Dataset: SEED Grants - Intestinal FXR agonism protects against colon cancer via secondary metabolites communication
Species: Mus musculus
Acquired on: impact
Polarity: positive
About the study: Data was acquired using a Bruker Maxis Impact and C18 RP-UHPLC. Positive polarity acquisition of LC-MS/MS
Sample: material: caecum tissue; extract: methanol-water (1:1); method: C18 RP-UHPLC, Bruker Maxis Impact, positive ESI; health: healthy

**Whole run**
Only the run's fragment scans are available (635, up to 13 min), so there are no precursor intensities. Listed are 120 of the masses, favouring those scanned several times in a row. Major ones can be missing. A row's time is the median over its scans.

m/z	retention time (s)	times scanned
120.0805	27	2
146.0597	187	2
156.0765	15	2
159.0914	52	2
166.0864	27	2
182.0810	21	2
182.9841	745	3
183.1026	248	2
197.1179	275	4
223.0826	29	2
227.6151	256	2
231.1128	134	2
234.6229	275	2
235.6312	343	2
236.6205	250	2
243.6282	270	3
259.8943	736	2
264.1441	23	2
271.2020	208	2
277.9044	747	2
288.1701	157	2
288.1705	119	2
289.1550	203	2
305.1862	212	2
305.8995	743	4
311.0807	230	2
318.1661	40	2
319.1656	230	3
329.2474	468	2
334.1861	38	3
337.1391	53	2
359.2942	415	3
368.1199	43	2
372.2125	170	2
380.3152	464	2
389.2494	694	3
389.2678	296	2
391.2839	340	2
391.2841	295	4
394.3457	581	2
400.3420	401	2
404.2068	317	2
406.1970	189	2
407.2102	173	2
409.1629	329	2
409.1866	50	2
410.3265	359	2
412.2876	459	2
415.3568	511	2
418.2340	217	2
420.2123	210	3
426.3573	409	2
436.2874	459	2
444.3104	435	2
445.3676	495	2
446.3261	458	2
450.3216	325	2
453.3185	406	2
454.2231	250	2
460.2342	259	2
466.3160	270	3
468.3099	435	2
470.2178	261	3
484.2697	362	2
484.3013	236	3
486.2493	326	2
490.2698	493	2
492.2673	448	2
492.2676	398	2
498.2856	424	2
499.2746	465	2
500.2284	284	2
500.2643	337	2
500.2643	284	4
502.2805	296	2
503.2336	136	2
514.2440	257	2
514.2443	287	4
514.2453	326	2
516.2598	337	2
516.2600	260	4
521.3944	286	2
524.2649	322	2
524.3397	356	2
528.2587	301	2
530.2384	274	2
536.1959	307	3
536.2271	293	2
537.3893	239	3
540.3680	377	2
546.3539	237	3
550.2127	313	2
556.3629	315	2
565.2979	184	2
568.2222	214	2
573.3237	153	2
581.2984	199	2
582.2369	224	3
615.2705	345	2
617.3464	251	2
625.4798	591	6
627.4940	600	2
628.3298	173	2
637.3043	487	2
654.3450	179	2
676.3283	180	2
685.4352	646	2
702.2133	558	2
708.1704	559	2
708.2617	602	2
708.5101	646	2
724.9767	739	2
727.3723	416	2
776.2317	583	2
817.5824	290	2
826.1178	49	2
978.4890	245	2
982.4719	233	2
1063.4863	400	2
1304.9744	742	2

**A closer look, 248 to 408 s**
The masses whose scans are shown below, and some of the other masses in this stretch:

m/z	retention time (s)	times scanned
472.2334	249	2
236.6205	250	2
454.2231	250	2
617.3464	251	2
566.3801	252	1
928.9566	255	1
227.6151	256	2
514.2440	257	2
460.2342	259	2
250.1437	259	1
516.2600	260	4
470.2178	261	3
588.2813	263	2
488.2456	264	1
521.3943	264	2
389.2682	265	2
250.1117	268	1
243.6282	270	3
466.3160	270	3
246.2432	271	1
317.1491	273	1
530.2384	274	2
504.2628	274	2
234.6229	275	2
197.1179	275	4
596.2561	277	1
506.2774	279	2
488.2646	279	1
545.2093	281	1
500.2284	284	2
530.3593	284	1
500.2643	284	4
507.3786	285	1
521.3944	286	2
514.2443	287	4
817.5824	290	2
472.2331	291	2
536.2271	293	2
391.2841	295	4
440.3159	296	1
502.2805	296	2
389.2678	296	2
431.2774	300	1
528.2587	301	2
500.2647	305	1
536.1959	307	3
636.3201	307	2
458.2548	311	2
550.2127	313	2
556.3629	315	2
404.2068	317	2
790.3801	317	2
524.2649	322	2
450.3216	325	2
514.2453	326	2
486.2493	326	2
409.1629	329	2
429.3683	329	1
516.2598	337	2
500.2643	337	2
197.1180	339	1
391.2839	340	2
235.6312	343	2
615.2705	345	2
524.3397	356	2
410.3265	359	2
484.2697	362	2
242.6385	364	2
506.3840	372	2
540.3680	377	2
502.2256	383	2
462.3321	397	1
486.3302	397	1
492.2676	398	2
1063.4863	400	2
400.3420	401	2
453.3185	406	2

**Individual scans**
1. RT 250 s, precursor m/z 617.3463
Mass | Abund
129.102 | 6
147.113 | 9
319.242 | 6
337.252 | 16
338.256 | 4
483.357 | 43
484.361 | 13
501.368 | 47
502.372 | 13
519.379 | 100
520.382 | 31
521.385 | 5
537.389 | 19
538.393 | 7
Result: Likely formula C30H52N2O9S ([M+H]+, ion C30H53N2O9S+).

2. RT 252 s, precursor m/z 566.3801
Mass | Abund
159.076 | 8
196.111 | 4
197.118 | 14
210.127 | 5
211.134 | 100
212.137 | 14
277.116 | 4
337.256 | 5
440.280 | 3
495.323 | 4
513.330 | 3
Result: Best ion formula, uncertain: C30H52N3O7+. (p = 0.89). Likely class: Steroids and steroid derivatives. A better scan would help confirm this.
Peaks: m/z 211.134 C15H17N+•; m/z 210.127 C15H16N+; m/z 159.076 C6H11N2O3+

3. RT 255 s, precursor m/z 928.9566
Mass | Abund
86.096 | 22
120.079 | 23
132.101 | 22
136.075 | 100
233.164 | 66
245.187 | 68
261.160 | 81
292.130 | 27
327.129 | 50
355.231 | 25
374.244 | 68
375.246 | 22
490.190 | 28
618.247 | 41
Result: Fragments with one fitting formula: 136.075 C8H10NO+, 132.101 C6H14NO2+, 86.096 C5H12N+. Often a marker: 136.075 (tyrosine immonium), 86.096 (leucine or isoleucine immonium); isomers are possible.

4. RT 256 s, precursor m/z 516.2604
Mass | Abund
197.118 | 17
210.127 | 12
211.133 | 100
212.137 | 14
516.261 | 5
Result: Best ion formula, uncertain: C28H38NO8+. A better scan would help confirm this.

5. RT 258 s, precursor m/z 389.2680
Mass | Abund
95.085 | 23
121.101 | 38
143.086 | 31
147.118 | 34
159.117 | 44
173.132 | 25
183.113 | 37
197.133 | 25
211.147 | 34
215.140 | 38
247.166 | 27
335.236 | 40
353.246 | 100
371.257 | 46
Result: Ion formula C24H37O4+; adduct and structure open.

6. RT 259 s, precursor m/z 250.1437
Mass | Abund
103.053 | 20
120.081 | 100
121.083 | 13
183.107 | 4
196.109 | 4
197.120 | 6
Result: Ion formula C14H20NO3+; adduct and structure open. A better scan would help confirm this. (p = 0.96).
Peaks: m/z 120.081 C8H10N+

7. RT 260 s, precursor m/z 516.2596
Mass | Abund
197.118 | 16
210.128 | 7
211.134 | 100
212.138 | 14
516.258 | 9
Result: Best ion formula, uncertain: C28H38NO8+. A better scan would help confirm this.

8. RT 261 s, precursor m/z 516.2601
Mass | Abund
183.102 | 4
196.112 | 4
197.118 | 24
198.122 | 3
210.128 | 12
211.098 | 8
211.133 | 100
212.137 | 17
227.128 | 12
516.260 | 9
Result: Best ion formula, uncertain: C28H38NO8+. A better scan would help confirm this. (p = 0.59).
Peaks: m/z 516.260 C28H38NO8+ precursor; m/z 227.128 C12H19O4+; m/z 211.133 C12H19O3+; m/z 210.128 C15H16N+; m/z 197.118 C11H17O3+; m/z 196.112 C14H14N+

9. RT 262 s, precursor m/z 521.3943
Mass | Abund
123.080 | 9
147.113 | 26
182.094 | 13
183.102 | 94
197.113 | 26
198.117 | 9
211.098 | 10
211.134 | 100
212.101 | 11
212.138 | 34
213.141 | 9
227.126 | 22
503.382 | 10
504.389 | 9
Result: Ion formula C30H53N2O5+; adduct and structure open. A better scan would help confirm this.

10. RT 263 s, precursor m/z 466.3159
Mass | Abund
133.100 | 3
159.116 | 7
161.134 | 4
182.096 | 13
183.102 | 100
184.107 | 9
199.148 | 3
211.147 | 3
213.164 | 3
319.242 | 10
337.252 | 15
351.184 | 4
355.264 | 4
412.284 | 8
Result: Best ion formula, uncertain: C26H44NO6+.

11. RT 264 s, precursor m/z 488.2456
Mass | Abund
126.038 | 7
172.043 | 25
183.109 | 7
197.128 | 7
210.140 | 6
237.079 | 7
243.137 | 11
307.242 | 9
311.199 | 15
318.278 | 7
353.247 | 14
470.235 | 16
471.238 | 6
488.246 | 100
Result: Neutral losses: H2O to 470.235.

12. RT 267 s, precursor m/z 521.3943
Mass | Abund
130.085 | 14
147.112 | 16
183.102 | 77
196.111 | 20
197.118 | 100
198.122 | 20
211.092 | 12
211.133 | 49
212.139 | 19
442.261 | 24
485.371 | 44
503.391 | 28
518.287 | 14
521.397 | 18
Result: Likely formula C30H52N2O5 ([M+H]+, ion C30H53N2O5+). (p = 0.72). Likely class: Steroids and steroid derivatives.
Peaks: m/z 521.397 C30H53N2O5+ precursor; m/z 485.371 C30H49N2O3+ loss of 2 H2O; m/z 211.133 C12H19O3+; m/z 197.118 C11H17O3+; m/z 196.111 C14H14N+; m/z 183.102 C10H15O3+; m/z 147.112 C6H15N2O2+; m/z 130.085 C6H12NO2+
Ranked candidates for C30H52N2O5 [M+H]+: CC(CCC(=O)NCCCCC(N)C(=O)O)C1CCC2C3C(O)CC4CC(O)CCC4(C)C3CCC12C (in silico) 5%; Lys-CDCA, CC(CCC(=O)NC(CCCCN)C(=O)O)C1CCC2C3C(O)CC4CC(O)CCC4(C)C3CCC12C 5%; CCCNC(=O)CCNC(=O)CCC(C)C1CCC2C3C(O)CC4CC(O)CCC4(C)C3CC(O)C12C 4%; CC(CCC(=O)NCCCCC(N)C(=O)O)C1CCC2C3CC(O)C4CC(O)CCC4(C)C3CCC12C (in silico) 3%; none of these 83%

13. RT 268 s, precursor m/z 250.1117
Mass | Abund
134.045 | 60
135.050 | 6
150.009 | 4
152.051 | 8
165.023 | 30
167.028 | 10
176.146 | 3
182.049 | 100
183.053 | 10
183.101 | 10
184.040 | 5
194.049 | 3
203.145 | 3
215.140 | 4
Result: Likely formula C11H15N5S ([M+H]+, ion C11H16N5S+). A better scan would help confirm this. (p = 0.87).
Peaks: m/z 182.049 C6H8N5S+ loss of C5H8; m/z 165.023 C6H5N4S+ loss of C5H11N; m/z 134.045 C5H4N5+
Ranked candidates for C11H15N5S [M+H]+: N-(3-methylbut-2-enyl)-2-methylsulfanyl-7H-purin-6-amine, CSc1nc(NCC=C(C)C)c2[nH]cnc2n1 13%; none of these 87%

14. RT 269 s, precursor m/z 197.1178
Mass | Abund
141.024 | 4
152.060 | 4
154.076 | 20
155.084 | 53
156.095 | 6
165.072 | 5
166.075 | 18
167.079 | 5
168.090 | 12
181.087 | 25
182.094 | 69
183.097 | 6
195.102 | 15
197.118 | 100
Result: Neutral losses: CH5N to 166.075.

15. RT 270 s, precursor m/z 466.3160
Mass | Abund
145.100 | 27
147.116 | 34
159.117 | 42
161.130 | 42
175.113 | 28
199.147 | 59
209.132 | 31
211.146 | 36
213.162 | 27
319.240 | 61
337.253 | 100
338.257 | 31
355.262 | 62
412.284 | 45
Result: Ion formula C26H44NO6+; adduct and structure open.

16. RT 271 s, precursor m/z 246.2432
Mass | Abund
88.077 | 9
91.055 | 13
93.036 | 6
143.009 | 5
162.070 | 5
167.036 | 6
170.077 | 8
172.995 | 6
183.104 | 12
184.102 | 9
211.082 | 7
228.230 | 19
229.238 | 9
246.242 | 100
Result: Ion formula C14H32NO2+; adduct and structure open. A better scan would help confirm this.

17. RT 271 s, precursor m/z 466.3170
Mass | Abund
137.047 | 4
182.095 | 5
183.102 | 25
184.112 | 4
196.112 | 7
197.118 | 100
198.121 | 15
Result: Best ion formula, uncertain: C26H44NO6+. A better scan would help confirm this.

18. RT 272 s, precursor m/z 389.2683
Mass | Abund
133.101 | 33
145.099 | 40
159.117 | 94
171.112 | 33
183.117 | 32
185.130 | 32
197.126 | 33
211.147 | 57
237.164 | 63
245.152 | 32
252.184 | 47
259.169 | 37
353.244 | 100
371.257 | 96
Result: Ion formula C24H37O4+; adduct and structure open.

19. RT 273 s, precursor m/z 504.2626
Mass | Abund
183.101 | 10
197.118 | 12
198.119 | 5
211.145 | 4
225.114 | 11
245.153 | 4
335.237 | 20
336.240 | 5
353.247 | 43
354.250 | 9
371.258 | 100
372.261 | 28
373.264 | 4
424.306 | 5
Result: Likely formula C24H38O8S ([M+NH4]+, ion C24H42NO8S+).

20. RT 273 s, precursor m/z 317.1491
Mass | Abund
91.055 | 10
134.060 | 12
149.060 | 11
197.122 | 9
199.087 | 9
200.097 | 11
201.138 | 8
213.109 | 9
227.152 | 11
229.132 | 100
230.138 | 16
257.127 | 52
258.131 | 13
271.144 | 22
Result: Likely formula C17H20N2O4 ([M+H]+, ion C17H21N2O4+). (p = 0.79).
Peaks: m/z 271.144 C16H19N2O2+ loss of CH2O2; m/z 257.127 C15H17N2O2+ loss of C2H4O2; m/z 229.132 C14H17N2O+ loss of C3H4O3; m/z 201.138 C13H17N2+; m/z 149.060 C9H9O2+; m/z 134.060 C8H8NO+; m/z 91.055 C7H7+

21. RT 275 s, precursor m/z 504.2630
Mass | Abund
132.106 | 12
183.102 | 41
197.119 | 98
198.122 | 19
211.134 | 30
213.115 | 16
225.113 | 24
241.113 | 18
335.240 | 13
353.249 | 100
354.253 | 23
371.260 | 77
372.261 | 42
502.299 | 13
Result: Ion formula C24H42NO8S+; adduct and structure open. A better scan would help confirm this.

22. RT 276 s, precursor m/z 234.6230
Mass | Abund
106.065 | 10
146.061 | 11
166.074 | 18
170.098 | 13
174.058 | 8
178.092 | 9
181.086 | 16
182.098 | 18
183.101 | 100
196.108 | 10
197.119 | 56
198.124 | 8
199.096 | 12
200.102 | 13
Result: Unknown.

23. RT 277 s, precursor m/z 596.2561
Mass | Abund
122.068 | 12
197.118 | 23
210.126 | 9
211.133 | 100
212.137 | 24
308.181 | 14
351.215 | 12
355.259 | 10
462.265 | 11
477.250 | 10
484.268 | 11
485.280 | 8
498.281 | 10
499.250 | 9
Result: Best ion formula, uncertain: C26H46NO10S2+. (p = 0.81). Likely class: Steroids and steroid derivatives. A better scan would help confirm this.
Peaks: m/z 498.281 C26H42O9+•; m/z 477.250 C23H41O8S+; m/z 351.215 C20H31O5+; m/z 308.181 C18H28O2S+•; m/z 211.133 C12H19O3+

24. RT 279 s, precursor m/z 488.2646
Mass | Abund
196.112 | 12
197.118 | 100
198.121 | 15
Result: Best ion formula, uncertain: C27H38NO7+. A better scan would help confirm this.

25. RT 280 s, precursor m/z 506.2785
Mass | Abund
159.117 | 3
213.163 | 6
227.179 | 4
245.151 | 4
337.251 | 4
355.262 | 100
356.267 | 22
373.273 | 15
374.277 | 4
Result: Ion formula C24H44NO8S+; adduct and structure open. A better scan would help confirm this.

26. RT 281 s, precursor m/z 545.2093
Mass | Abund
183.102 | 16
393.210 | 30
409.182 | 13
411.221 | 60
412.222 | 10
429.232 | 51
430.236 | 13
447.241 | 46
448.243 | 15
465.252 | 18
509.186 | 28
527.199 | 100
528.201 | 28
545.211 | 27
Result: Neutral losses: H2O to 527.199, 2 H2O to 509.186, SO3 to 465.252. Candidate ion formulas, none certain: C23H37N4O7S2+ 0.20.

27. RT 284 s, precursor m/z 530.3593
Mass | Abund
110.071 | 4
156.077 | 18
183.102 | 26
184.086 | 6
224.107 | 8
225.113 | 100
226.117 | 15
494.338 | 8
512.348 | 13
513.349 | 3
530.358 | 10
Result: Ion formula C30H48N3O5+; adduct and structure open.

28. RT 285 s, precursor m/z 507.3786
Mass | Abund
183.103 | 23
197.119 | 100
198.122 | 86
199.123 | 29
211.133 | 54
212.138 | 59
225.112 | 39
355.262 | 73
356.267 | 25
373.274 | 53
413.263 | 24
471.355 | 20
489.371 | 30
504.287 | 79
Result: Likely formula C29H50N2O5 ([M+H]+, ion C29H51N2O5+).

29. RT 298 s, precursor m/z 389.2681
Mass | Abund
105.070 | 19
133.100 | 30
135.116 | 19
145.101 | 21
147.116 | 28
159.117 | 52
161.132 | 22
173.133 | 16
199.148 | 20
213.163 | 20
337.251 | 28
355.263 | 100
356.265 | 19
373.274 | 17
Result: Ion formula C24H37O4+; adduct and structure open. (p = 0.99). Likely class: Steroids and steroid derivatives.
Peaks: m/z 213.163 C16H21+; m/z 199.148 C15H19+; m/z 161.132 C12H17+; m/z 159.117 C12H15+; m/z 147.116 C11H15+; m/z 145.101 C11H13+; m/z 135.116 C10H15+; m/z 133.100 C10H13+; m/z 105.070 C8H9+

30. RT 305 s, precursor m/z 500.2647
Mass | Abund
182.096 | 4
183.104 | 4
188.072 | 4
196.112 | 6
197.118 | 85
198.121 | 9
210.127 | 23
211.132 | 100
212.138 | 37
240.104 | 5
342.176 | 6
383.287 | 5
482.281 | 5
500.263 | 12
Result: Best ion formula, uncertain: C28H38NO7+. A better scan would help confirm this. (p = 0.82).
Peaks: m/z 500.263 C28H38NO7+ precursor; m/z 211.132 C12H19O3+; m/z 210.127 C15H16N+; m/z 196.112 C14H14N+; m/z 182.096 C13H12N+

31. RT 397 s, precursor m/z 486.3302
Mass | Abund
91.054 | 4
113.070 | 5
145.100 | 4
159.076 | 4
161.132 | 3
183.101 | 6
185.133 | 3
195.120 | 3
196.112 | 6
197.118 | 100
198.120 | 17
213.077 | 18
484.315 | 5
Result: Best ion formula, uncertain: C28H44N3O4+. A better scan would help confirm this.

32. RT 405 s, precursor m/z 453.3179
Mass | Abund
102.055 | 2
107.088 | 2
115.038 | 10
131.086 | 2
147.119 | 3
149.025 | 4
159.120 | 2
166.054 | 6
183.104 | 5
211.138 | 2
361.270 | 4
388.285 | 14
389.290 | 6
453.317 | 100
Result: Fragments with one fitting formula: 102.055 C4H8NO2+.

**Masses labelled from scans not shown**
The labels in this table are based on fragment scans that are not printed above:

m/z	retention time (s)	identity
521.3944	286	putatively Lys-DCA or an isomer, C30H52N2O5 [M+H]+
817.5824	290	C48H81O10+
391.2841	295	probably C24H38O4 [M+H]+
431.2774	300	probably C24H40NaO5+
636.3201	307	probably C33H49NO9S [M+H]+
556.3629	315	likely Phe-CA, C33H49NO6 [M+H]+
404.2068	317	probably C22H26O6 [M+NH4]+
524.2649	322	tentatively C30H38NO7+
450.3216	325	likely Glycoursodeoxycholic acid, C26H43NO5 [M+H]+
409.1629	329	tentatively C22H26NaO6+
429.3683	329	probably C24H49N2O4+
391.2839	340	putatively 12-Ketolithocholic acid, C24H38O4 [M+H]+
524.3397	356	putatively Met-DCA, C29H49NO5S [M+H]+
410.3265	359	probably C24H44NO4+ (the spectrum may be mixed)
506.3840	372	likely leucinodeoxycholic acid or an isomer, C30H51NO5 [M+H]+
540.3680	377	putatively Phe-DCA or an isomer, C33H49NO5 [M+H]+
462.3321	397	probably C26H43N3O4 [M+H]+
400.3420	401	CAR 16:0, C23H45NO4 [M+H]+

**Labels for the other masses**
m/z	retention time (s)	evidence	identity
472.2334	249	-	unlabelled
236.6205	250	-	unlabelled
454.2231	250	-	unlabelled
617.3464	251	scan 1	probably C30H52N2O9S [M+H]+
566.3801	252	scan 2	tentatively C30H52N3O7+
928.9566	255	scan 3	unlabelled
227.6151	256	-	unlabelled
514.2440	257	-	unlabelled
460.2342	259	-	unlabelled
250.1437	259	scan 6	probably C14H20NO3+
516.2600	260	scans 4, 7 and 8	tentatively C28H38NO8+
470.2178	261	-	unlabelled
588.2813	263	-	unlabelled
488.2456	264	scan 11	unlabelled
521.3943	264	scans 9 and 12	probably C30H52N2O5 [M+H]+
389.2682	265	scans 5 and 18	probably C24H37O4+
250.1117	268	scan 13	probably C11H15N5S [M+H]+
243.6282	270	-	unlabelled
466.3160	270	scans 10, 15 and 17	tentatively C26H44NO6+
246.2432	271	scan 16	probably C14H32NO2+
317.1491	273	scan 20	probably C17H20N2O4 [M+H]+
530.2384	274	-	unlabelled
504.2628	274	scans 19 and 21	probably C24H38O8S [M+NH4]+
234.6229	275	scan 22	unlabelled
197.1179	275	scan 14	unlabelled
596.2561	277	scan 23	tentatively C26H46NO10S2+
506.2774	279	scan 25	probably C24H44NO8S+
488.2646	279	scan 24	tentatively C27H38NO7+
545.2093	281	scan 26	unlabelled
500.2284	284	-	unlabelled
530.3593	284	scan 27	probably C30H48N3O5+
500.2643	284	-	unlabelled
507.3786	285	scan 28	probably C29H50N2O5 [M+H]+
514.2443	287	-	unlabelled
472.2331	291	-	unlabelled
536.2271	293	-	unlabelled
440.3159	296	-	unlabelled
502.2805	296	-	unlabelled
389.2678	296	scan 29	C24H37O4+
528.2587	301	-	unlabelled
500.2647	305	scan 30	tentatively C28H38NO7+
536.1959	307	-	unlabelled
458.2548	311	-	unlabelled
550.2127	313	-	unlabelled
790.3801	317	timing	probably [2M+NH4]+ of the molecule that gives 404.2068 (C22H26O6)
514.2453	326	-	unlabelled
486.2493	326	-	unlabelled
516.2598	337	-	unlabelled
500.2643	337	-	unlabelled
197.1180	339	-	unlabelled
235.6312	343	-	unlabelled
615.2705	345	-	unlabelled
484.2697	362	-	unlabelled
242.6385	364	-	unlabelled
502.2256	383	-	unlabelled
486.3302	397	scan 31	tentatively C28H44N3O4+
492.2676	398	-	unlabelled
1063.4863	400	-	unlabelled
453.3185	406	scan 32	unlabelled

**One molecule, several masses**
- At 317 s, 2 masses probably come from one molecule, C22H26O6: 404.2068 [M+NH4]+ and 790.3801 [2M+NH4]+.